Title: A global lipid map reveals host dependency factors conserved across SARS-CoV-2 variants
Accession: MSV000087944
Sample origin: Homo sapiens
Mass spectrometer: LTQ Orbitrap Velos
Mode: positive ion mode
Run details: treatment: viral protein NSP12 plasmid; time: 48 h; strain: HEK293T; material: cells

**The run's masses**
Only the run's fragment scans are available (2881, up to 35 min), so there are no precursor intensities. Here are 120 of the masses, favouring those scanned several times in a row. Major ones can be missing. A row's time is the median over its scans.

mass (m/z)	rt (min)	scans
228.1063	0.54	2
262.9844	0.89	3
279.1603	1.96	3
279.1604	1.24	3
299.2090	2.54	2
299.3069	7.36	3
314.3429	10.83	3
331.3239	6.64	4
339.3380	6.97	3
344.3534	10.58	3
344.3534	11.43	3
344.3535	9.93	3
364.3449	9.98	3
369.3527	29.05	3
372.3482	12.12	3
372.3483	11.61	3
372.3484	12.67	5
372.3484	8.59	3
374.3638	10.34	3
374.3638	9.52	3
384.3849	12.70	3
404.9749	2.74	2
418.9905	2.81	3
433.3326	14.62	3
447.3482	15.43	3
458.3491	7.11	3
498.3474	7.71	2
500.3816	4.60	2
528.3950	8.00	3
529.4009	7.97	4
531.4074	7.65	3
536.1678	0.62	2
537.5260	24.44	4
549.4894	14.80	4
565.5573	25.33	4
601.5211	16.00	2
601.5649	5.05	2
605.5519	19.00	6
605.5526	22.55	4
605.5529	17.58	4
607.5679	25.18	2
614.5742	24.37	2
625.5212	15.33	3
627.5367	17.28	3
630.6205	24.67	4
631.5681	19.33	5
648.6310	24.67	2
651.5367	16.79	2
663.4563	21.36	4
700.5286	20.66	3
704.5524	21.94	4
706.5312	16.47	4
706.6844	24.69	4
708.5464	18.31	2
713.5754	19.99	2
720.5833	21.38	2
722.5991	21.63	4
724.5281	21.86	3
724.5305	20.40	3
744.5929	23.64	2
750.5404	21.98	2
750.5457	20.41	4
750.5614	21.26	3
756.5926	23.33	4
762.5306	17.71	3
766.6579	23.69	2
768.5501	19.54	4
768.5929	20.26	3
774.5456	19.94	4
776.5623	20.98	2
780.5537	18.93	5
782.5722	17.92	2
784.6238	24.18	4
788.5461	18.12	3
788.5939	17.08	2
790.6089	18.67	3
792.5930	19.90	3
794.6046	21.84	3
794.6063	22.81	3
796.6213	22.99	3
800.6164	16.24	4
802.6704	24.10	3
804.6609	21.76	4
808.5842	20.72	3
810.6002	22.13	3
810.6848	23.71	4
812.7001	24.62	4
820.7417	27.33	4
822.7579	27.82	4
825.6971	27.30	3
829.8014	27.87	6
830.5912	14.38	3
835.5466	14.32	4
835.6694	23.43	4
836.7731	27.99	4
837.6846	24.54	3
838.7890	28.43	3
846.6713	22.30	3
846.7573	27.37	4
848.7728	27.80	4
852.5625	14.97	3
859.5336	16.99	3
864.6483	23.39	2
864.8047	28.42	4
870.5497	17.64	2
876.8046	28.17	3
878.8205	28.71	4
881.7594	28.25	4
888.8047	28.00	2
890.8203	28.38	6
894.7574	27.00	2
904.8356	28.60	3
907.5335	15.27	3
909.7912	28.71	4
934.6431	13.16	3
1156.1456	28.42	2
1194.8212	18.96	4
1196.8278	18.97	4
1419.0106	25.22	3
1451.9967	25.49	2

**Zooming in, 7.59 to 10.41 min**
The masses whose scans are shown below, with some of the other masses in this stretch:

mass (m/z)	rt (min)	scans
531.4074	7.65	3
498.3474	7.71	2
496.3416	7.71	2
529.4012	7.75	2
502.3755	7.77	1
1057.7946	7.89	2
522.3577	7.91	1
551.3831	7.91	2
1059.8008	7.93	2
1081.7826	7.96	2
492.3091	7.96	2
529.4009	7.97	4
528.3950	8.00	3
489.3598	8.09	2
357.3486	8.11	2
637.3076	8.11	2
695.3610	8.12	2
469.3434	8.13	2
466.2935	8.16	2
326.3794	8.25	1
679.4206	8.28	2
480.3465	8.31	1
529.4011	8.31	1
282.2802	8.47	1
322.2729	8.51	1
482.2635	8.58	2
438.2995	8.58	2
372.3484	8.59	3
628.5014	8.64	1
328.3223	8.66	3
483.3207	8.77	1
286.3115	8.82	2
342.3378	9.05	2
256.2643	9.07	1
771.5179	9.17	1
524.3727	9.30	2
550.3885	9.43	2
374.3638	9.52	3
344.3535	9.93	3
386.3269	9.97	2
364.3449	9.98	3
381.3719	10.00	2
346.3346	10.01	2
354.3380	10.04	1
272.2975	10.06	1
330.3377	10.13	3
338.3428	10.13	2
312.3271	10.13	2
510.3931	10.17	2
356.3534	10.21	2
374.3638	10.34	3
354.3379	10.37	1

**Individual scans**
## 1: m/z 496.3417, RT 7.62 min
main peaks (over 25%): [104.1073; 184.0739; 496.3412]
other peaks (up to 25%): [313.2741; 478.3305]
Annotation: lysophosphatidylcholine; LPC 16:0; C24H50NO7P; [M+H]+.
Fragment ions: m/z 104.1073 C5H14NO+; m/z 184.0739 C5H15NO4P+; m/z 478.3305 C24H49NO6P+ (loss of H2O); m/z 496.3412 precursor

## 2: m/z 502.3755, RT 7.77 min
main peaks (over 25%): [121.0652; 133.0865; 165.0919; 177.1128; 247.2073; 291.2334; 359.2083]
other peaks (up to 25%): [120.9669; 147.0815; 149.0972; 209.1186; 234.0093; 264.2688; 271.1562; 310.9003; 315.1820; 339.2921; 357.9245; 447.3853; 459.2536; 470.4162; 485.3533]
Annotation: Tentatively CCCCCCCCCc1ccc(OCCOCCOCCOCCOCCOCCO)cc1 or a related isomer (C27H48O7, [M+NH4]+). Confidence 0.51. Class: Benzene and substituted derivatives.
Fragment ions: m/z 121.0652 C8H9O+; m/z 147.0815 C10H11O+; m/z 149.0972 C10H13O+; m/z 165.0919 C10H13O2+; m/z 209.1186 C12H17O3+; m/z 247.2073 C17H27O+; m/z 315.1820 C16H27O6+; m/z 359.2083 C18H31O7+
Structure candidates for C27H48O7 [M+NH4]+, most likely first: CCCCCCCCCc1ccc(OCCOCCOCCOCCOCCOCCO)cc1 0.37; CCCCCCC(C)(C)c1ccc(OCCOCCOCCOCCOCCOCCO)cc1 0.29; CCC(C)CCC(CC)c1ccc(OCCOCCOCCOCCOCCOCCO)cc1 0.04; not listed 0.30

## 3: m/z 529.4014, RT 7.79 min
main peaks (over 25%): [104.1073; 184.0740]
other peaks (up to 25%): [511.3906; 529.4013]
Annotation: The ion is best explained as C32H53N2O4+.
Fragment ions: m/z 104.1073 C5H14NO+; m/z 511.3906 C32H51N2O3+ (loss of H2O); m/z 529.4013 precursor

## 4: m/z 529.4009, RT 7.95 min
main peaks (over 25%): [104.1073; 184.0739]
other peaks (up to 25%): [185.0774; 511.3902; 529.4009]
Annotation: Formula candidates: C32H53N2O4+ 0.73. Top candidate: [M+H]+ of C32H52N2O4. If C32H53N2O4+: fragment formulas: 511.3902 C32H51N2O3+, 104.1073 C5H14NO+.

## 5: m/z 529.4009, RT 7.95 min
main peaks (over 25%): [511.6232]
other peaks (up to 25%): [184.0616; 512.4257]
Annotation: Ion formula probably C32H53N2O4+. A better scan would help confirm this. Some main peaks are unassigned, so the spectrum may be mixed.

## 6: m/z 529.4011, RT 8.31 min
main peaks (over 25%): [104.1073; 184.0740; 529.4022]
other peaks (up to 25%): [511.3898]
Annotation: Precursor ion composition C32H53N2O4+; no structure assigned.
Fragment ions: m/z 104.1073 C5H14NO+; m/z 511.3898 C32H51N2O3+ (loss of H2O); m/z 529.4022 precursor

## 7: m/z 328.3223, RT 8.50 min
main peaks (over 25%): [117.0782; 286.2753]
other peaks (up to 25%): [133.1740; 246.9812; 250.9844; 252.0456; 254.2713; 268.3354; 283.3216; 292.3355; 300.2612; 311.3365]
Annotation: Ion formula C20H42NO2+; adduct and structure open. Confidence 0.95.
Fragment ions: m/z 286.2753 C17H36NO2+ (loss of C3H6)

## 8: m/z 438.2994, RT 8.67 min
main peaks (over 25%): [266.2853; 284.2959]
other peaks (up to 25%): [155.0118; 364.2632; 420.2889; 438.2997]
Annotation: [M+H]+ of LPE O-16:1, C21H44NO6P; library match, given at the level the spectrum supports.
Fragment ions: m/z 155.0118 C3H8O5P+; m/z 266.2853 C18H36N+; m/z 284.2959 C18H38NO+; m/z 420.2889 C21H43NO5P+ (loss of H2O); m/z 438.2997 precursor

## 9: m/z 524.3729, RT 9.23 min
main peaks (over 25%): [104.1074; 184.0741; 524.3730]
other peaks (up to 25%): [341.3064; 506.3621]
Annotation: Level 3: LPC 18:0 | C26H54NO7P | [M+H]+.
Fragment ions: m/z 104.1074 C5H14NO+; m/z 184.0741 C5H15NO4P+; m/z 506.3621 C26H53NO6P+ (loss of H2O); m/z 524.3730 precursor

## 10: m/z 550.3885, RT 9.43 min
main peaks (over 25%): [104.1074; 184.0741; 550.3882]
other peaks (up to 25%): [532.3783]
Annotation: lysophosphatidylcholine; LPC 20:1; C28H56NO7P; [M+H]+.
Fragment ions: m/z 104.1074 C5H14NO+; m/z 184.0741 C5H15NO4P+; m/z 532.3783 C28H55NO6P+ (loss of H2O); m/z 550.3882 precursor

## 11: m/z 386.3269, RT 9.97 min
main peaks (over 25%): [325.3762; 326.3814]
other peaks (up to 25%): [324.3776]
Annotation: Ion formula probably C22H44NO4+. A better scan would help confirm this. Some main peaks are unassigned, so the spectrum may be mixed.

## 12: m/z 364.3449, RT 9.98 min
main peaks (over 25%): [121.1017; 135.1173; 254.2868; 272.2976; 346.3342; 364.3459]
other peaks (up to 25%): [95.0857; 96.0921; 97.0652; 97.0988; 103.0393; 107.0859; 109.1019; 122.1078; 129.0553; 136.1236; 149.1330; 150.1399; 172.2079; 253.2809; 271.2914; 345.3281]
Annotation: Mass differences fit H2O to 346.3342. By mass alone: 149.1330 C11H17+, 135.1173 C10H15+, 129.0553 C6H9O3+, 121.1017 C9H13+, 109.1019 C8H13+, 107.0859 C8H11+, 103.0393 C4H7O3+, 97.0652 C6H9O+, 95.0857 C7H11+.

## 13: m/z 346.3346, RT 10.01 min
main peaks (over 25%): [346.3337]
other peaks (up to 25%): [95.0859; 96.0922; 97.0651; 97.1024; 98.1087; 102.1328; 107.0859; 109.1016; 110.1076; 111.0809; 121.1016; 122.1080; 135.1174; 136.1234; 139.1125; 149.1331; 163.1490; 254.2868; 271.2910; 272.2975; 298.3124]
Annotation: By mass alone: 139.1125 C9H15O+, 135.1174 C10H15+, 121.1016 C9H13+, 111.0809 C7H11O+, 109.1016 C8H13+, 107.0859 C8H11+, 97.0651 C6H9O+, 95.0859 C7H11+.

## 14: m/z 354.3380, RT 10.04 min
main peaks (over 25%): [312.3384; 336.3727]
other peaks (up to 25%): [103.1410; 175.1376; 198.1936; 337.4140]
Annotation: Ion formula probably C22H44NO2+. Some main peaks are unassigned, so the spectrum may be mixed.

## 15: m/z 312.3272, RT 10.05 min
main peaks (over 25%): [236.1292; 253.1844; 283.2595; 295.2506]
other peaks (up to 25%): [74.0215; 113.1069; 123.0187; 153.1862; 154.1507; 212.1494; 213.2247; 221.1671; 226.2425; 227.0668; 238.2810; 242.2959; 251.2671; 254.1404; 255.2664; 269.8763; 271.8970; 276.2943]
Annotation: Ion formula probably C20H42NO+. A better scan would help confirm this. Some main peaks are unassigned, so the spectrum may be mixed.

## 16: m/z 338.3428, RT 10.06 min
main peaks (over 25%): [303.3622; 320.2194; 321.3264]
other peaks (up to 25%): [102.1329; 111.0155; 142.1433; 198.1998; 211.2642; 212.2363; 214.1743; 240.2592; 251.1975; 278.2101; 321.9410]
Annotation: Ion formula C22H44NO+; adduct and structure open. A better scan would help confirm this. Some main peaks are unassigned, so the spectrum may be mixed.

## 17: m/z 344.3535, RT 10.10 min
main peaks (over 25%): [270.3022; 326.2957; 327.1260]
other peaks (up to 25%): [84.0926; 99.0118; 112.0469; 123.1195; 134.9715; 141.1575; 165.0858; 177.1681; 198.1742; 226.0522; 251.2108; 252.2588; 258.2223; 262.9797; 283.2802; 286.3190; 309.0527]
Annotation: Ion formula probably C21H46NO2+. Some main peaks are unassigned, so the spectrum may be mixed.

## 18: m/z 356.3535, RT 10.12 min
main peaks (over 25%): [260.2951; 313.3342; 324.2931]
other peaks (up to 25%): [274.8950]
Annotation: Ion formula C22H46NO2+; adduct and structure open.

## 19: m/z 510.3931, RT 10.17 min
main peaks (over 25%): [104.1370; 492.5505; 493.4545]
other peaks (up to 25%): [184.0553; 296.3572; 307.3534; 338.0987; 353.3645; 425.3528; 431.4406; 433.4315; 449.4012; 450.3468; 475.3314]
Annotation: Ion formula probably C26H57NO6P+. Some main peaks are unassigned, so the spectrum may be mixed.

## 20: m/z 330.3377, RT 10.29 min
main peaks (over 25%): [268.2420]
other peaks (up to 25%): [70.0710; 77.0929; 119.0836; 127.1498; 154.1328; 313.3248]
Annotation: Ion formula probably C20H44NO2+. Some main peaks are unassigned, so the spectrum may be mixed.

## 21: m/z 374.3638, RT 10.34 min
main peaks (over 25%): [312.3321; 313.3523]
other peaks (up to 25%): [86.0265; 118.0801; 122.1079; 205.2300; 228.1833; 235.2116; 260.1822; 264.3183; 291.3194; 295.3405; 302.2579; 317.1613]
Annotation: Ion formula C22H48NO3+; adduct and structure open. A better scan would help confirm this. Some main peaks are unassigned, so the spectrum may be mixed.

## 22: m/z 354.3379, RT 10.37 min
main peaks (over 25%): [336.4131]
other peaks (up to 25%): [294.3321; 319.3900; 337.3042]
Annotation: Ion formula probably C22H44NO2+. A better scan would help confirm this. Some main peaks are unassigned, so the spectrum may be mixed.

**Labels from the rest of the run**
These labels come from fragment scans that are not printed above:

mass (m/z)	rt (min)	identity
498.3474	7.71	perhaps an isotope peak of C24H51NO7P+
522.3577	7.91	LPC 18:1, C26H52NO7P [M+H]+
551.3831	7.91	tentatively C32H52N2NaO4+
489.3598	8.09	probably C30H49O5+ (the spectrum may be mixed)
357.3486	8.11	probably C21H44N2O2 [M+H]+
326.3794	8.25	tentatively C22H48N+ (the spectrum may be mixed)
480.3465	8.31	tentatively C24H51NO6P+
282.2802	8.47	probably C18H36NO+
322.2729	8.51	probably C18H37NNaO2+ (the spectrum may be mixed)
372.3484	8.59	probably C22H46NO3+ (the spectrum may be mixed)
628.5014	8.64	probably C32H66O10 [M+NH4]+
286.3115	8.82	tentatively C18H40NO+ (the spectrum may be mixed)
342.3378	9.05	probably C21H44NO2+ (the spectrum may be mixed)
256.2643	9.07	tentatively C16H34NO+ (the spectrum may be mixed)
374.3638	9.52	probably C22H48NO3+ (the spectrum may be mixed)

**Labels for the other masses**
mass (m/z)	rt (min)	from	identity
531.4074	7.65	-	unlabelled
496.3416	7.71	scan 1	LPC 16:0, C24H50NO7P [M+H]+
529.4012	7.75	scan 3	C32H53N2O4+
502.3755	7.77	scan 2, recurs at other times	tentatively CCCCCCCCCc1ccc(OCCOCCOCCOCCOCCOCCO)cc1 or an isomer, C27H48O7 [M+NH4]+, usually a lab contaminant (perhaps background, or a peak's tail)
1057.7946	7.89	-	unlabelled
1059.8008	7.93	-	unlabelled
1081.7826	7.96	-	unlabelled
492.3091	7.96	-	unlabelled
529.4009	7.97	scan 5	tentatively C32H53N2O4+ (the spectrum may be mixed)
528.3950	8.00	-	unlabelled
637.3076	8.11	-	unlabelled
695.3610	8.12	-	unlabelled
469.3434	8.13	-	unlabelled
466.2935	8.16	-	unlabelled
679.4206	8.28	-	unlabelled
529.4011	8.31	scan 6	C32H53N2O4+
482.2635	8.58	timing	probably [M+2Na-H]+ of the molecule that gives 438.2995 (putatively LPE O-16:1)
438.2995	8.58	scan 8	putatively LPE O-16:1, C21H44NO6P [M+H]+
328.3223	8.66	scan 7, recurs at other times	C20H42NO2+ (perhaps background, or a peak's tail)
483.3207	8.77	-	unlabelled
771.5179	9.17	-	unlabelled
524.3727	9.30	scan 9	LPC 18:0, C26H54NO7P [M+H]+
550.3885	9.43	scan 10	LPC 20:1, C28H56NO7P [M+H]+
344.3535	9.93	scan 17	tentatively C21H46NO2+ (the spectrum may be mixed)
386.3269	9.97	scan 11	tentatively C22H44NO4+ (the spectrum may be mixed)
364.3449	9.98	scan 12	unlabelled
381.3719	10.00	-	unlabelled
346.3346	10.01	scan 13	unlabelled
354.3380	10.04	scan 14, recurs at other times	tentatively C22H44NO2+ (the spectrum may be mixed) (perhaps background, or a peak's tail)
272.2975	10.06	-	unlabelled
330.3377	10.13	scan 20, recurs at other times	tentatively C20H44NO2+ (the spectrum may be mixed) (perhaps background, or a peak's tail)
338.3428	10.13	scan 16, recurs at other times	probably C22H44NO+ (the spectrum may be mixed) (perhaps background, or a peak's tail)
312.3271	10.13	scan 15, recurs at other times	tentatively C20H42NO+ (the spectrum may be mixed) (perhaps background, or a peak's tail)
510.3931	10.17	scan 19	tentatively C26H57NO6P+ (the spectrum may be mixed)
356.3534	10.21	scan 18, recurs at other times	probably C22H46NO2+ (perhaps background, or a peak's tail)
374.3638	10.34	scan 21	probably C22H48NO3+ (the spectrum may be mixed)
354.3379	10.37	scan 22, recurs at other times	tentatively C22H44NO2+ (the spectrum may be mixed) (perhaps background, or a peak's tail)

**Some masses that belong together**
- At 8.58 min, 2 masses probably come from one molecule, putatively LPE O-16:1 (C21H44NO6P): 438.2995 [M+H]+ and 482.2635 [M+2Na-H]+.